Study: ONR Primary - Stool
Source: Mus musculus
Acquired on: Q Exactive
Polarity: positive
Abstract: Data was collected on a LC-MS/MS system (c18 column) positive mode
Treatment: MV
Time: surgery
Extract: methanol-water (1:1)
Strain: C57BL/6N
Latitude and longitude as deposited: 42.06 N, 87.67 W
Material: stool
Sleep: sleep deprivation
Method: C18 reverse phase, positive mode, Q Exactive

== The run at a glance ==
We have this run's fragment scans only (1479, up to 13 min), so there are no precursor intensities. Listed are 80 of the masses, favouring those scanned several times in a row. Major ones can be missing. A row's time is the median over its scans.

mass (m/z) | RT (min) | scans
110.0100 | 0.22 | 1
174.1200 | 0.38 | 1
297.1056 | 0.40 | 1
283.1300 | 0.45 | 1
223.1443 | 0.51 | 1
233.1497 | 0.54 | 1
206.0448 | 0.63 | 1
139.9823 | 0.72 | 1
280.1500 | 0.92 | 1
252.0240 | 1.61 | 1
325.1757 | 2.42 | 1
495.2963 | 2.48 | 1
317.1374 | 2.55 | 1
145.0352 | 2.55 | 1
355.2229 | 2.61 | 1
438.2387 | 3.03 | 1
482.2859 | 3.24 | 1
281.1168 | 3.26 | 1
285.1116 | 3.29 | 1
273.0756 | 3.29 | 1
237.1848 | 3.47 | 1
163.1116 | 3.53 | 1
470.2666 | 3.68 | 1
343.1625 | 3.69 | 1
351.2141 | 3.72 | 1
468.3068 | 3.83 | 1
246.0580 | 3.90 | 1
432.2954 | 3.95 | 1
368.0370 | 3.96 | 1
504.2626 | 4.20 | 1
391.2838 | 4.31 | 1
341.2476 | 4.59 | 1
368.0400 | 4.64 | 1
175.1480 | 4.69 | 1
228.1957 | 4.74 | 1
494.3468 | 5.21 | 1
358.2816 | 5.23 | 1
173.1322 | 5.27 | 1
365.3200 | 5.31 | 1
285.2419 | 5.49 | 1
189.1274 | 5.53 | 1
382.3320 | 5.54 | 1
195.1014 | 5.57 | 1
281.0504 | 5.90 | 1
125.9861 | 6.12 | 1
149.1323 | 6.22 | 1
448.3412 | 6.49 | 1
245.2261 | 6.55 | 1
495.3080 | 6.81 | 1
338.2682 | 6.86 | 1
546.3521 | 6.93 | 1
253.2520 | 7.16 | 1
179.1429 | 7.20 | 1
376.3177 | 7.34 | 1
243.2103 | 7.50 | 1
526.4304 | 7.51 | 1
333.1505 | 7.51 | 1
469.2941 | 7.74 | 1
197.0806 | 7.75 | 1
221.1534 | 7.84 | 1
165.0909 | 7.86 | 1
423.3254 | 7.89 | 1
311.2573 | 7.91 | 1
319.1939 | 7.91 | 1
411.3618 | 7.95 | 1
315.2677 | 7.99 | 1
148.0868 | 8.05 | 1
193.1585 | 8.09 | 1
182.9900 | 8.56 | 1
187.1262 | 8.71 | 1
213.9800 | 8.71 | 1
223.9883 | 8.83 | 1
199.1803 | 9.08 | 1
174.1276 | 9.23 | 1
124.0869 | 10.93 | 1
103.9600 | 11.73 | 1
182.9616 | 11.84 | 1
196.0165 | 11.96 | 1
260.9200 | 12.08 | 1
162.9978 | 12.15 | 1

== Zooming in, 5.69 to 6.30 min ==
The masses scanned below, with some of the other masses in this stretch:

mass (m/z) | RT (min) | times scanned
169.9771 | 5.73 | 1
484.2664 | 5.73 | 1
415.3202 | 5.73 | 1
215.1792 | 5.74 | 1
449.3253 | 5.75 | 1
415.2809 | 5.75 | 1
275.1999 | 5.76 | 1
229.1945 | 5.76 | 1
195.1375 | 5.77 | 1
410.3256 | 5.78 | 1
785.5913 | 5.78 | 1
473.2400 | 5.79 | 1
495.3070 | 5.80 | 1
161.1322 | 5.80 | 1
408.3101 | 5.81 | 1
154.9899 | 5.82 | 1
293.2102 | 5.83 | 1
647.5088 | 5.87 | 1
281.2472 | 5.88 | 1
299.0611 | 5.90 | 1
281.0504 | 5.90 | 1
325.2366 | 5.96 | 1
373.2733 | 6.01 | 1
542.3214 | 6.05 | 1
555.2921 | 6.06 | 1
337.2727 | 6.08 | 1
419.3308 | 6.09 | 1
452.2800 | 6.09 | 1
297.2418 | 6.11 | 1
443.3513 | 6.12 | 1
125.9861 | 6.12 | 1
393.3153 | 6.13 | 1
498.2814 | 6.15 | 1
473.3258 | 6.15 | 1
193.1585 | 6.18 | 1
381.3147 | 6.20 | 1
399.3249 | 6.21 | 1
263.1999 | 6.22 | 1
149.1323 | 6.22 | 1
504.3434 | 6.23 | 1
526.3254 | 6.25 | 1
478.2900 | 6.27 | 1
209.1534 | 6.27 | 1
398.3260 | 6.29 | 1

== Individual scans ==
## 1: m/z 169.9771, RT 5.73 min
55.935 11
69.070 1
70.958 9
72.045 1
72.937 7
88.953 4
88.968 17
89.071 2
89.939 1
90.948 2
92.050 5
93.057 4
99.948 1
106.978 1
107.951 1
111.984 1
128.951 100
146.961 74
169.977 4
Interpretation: Likely inorganic or metal-containing ion. Confidence 0.80.

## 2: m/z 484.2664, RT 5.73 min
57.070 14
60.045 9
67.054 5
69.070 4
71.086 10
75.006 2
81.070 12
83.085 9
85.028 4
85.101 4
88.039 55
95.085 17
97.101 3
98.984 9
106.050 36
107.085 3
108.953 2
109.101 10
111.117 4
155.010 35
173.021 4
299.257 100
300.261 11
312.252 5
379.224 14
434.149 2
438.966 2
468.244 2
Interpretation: A weak lead: LPS 15:0, C21H42NO9P, [M+H]+. Confidence 0.60.
Assigned peaks:
57.070: C4H9+
60.045: C2H6NO+
67.054: C5H7+
69.070: C5H9+
71.086: C5H11+
81.070: C6H9+
83.085: C6H11+
85.101: C6H13+
88.039: C3H6NO2+
95.085: C7H11+
98.984: H4O4P+
106.050: C3H8NO3+
109.101: C8H13+
155.010: C3H8O5P+
173.021: C3H10O6P+
299.257: C18H35O3+
379.224: C18H36O6P+

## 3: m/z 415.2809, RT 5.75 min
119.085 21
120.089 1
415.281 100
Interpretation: C24H40NaO4+; most likely C24H40O4 as [M+Na]+. No structure assigned. Confidence 0.81.
Assigned peaks:
119.085: C9H11+
415.281: precursor
Ranked candidates for C24H40O4 [M+Na]+:
0.10 Deoxycholic acid, CC(CCC(=O)O)C1CCC2C3CCC4CC(O)CCC4(C)C3CC(O)C12C
0.05 CCCCC(C)CC(O)C=CC1C(O)CC2C=C(CCCCC(=O)OC)CC21
0.05 Hyodeoxycholic acid, CC(CCC(=O)O)C1CCC2C3CC(O)C4CC(O)CCC4(C)C3CCC12C
0.03 ChenoDeoxyCholic acid, CC(CCC(=O)O)C1CCC2C3C(O)CC4CC(O)CCC4(C)C3CCC12C
0.03 COC(=O)CC(C)C1CCC2C3C(O)CC4CC(O)CCC4(C)C3CCC12C
0.74 other

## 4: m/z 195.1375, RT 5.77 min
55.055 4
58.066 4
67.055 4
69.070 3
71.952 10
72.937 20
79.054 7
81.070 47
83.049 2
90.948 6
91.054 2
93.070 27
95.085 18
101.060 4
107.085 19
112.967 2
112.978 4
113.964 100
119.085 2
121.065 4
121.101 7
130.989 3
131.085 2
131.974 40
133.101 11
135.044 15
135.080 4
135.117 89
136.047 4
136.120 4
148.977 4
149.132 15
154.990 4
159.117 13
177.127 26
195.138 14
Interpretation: C12H19O2+; most likely C12H18O2 as [M+H]+. No structure assigned. Confidence 0.96. Class: Lactones.
Assigned peaks:
55.055: C4H7+
67.055: C5H7+
79.054: C6H7+
81.070: C6H9+
93.070: C7H9+
95.085: C7H11+
107.085: C8H11+ (C4H8O2 lost)
121.101: C9H13+ (C3H6O2 lost)
133.101: C10H13+ (C2H6O2 lost)
135.117: C10H15+ (C2H4O2 lost)
149.132: C11H17+ (CH2O2 lost)
159.117: C12H15+ (2 H2O lost)
177.127: C12H17O+ (H2O lost)
195.138: precursor

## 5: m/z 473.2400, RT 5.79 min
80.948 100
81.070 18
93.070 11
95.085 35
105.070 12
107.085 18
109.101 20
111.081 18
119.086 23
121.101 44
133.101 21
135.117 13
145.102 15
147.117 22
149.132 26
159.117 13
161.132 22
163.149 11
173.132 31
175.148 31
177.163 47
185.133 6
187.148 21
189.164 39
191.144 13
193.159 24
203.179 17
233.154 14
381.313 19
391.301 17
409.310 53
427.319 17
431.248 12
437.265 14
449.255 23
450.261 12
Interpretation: Mass differences fit HCl to 437.265. Fragments with one fitting formula: 173.132 C13H17+, 163.149 C12H19+, 161.132 C12H17+, 159.117 C12H15+, 149.132 C11H17+, 147.117 C11H15+, 135.117 C10H15+, 133.101 C10H13+, 121.101 C9H13+, 119.086 C9H11+, 111.081 C7H11O+, 109.101 C8H13+, 107.085 C8H11+, 105.070 C8H9+, 95.085 C7H11+, 93.070 C7H9+, 81.070 C6H9+.

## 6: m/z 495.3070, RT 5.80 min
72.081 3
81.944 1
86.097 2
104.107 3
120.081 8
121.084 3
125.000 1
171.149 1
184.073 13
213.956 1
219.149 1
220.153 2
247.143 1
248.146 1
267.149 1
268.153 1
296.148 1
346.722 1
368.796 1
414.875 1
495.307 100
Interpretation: Fragments with one fitting formula: 120.081 C8H10N+, 104.107 C5H14NO+, 86.097 C5H12N+, 72.081 C4H10N+. Commonly read as 120.081 (phenylalanine immonium), 104.107 (choline), though other structures fit.

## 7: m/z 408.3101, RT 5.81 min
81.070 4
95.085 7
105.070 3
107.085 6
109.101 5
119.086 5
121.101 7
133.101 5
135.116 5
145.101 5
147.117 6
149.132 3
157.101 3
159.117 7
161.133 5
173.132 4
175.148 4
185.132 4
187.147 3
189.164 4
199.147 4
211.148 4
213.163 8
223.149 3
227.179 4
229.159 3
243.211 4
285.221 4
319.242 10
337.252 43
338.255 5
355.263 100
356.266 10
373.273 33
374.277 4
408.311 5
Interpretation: [M+NH4]+ of C24H38O4; a weak lead is 7alpha-hydroxy-3-oxo-5beta-cholan-24-oate, CC(CCC(=O)O)C1CCC2C3C(O)CC4CC(=O)CCC4(C)C3CCC12C or something close to it. Confidence 0.68. Class: Steroids and steroid derivatives.
Assigned peaks:
81.070: C6H9+
95.085: C7H11+
107.085: C8H11+
109.101: C8H13+
119.086: C9H11+
121.101: C9H13+
133.101: C10H13+
135.116: C10H15+
145.101: C11H13+
147.117: C11H15+
159.117: C12H15+
161.133: C12H17+
173.132: C13H17+
213.163: C16H21+
243.211: C18H27+
319.242: C24H31+
337.252: C24H33O+
355.263: C24H35O2+ (2 H2O + NH3 lost)
373.273: C24H37O3+ (H2O + NH3 lost)
408.311: precursor

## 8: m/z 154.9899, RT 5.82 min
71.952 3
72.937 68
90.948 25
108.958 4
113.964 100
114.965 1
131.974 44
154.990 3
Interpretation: Likely inorganic or metal-containing ion. Confidence 0.80.

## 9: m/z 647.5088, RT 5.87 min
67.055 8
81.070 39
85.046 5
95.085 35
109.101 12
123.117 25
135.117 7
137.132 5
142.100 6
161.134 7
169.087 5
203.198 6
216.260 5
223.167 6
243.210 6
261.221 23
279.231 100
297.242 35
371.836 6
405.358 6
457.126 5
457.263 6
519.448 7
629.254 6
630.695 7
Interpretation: Fragments with one fitting formula: 137.132 C10H17+, 135.117 C10H15+, 123.117 C9H15+, 109.101 C8H13+, 95.085 C7H11+, 81.070 C6H9+, 67.055 C5H7+.

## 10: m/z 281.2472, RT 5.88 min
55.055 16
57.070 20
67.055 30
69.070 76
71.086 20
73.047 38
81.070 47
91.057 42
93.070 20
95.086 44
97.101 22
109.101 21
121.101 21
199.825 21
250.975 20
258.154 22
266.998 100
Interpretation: Ion formula C18H33O2+; adduct and structure open. Confidence 1.00.
Assigned peaks:
55.055: C4H7+
57.070: C4H9+
67.055: C5H7+
69.070: C5H9+
71.086: C5H11+
81.070: C6H9+
93.070: C7H9+
95.086: C7H11+
97.101: C7H13+
109.101: C8H13+
121.101: C9H13+

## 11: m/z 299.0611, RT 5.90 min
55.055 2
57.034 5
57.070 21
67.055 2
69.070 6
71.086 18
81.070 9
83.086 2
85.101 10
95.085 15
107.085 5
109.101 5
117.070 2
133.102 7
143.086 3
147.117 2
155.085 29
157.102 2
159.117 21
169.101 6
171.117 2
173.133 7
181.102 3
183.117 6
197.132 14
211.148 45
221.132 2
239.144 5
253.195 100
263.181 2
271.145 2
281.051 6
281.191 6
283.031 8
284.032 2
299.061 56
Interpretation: Likely metal adduct ion. This scan alone may not settle the call. Confidence 0.73.

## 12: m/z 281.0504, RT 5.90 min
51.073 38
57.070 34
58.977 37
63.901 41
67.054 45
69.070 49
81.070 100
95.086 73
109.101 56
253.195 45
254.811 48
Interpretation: Likely siloxane background ion. This scan alone may not settle the call. Confidence 0.93.

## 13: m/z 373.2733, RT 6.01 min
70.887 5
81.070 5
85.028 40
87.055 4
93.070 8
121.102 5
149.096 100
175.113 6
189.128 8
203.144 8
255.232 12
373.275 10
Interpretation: Ion formula C24H37O3+; adduct and structure open. May be an in-source fragment. Confidence 0.99.
Assigned peaks:
81.070: C6H9+
85.028: C4H5O2+
93.070: C7H9+
121.102: C9H13+
149.096: C10H13O+
189.128: C13H17O+
255.232: C16H31O2+
373.275: precursor

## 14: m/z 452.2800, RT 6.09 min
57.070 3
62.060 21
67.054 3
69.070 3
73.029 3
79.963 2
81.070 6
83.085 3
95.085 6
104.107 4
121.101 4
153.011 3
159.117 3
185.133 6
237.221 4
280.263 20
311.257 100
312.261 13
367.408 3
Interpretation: Fragments with one fitting formula: 95.085 C7H11+, 81.070 C6H9+, 62.060 C2H8NO+. Candidate ion formulas, none certain: C28H38NO4+ 0.27.

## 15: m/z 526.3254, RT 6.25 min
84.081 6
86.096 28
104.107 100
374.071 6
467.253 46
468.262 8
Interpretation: Mass differences fit C3H9N to 467.253. Fragments with one fitting formula: 104.107 C5H14NO+, 86.096 C5H12N+, 84.081 C5H10N+. Commonly read as 104.107 (choline), 86.096 (leucine or isoleucine immonium), though other structures fit.

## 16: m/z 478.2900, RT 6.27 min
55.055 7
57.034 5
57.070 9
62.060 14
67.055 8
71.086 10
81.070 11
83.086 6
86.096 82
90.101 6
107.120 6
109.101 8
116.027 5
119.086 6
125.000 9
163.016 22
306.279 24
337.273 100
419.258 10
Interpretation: lysophosphatidylethanolamine; LPE 18:2; C23H44NO7P; [M+H]+.
Assigned peaks:
55.055: C4H7+
57.034: C3H5O+
57.070: C4H9+
62.060: C2H8NO+
67.055: C5H7+
71.086: C5H11+
81.070: C6H9+
83.086: C6H11+
109.101: C8H13+
119.086: C9H11+
163.016: C5H8O4P+
306.279: C20H36NO+
337.273: C21H37O3+

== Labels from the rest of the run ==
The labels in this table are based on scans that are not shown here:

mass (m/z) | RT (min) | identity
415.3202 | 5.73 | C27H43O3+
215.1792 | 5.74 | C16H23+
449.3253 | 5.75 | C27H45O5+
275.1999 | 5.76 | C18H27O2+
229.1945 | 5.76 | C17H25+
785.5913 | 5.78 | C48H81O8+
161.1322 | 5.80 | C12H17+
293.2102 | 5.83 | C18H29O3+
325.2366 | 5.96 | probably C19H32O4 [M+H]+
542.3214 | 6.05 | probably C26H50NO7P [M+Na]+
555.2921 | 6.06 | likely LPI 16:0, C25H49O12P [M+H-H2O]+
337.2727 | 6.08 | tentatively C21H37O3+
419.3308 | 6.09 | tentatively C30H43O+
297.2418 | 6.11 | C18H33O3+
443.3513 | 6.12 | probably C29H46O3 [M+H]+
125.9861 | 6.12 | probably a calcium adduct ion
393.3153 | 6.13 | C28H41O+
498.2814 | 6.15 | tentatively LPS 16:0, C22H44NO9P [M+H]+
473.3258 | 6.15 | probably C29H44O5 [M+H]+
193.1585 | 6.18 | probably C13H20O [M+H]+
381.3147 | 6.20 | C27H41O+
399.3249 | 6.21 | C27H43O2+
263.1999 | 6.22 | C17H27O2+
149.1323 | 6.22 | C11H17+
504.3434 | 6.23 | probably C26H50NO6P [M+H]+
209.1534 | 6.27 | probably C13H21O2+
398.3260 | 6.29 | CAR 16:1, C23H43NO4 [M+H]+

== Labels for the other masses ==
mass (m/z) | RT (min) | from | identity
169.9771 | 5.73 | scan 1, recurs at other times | probably an inorganic or metal-containing ion (perhaps background, or a peak's tail)
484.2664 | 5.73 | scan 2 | tentatively LPS 15:0, C21H42NO9P [M+H]+
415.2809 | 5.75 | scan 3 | probably C24H40O4 [M+Na]+
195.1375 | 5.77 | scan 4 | probably C12H18O2 [M+H]+
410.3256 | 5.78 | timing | probably [M+NH4]+ of the molecule that gives 415.2809 (C24H40O4)
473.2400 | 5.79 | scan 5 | unlabelled
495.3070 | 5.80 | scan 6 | unlabelled
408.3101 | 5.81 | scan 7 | tentatively 7alpha-hydroxy-3-oxo-5beta-cholan-24-oate or an isomer, C24H38O4 [M+NH4]+
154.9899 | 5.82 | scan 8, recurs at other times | probably an inorganic or metal-containing ion (perhaps background, or a peak's tail)
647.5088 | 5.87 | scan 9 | unlabelled
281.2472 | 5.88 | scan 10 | C18H33O2+
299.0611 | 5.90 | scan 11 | probably a metal adduct ion
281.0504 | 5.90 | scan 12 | probably a siloxane background ion
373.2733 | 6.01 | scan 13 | C24H37O3+
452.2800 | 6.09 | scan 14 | unlabelled
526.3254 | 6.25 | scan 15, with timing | probably [M+Na]+ of the molecule that gives 504.3434 (C26H50NO6P)
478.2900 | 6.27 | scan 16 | LPE 18:2, C23H44NO7P [M+H]+

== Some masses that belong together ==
- At 5.75 min, 2 masses probably come from one molecule, C24H40O4: 415.2809 [M+Na]+ and 410.3256 [M+NH4]+.
- At 6.23 min, 2 masses probably come from one molecule, C26H50NO6P: 504.3434 [M+H]+ and 526.3254 [M+Na]+.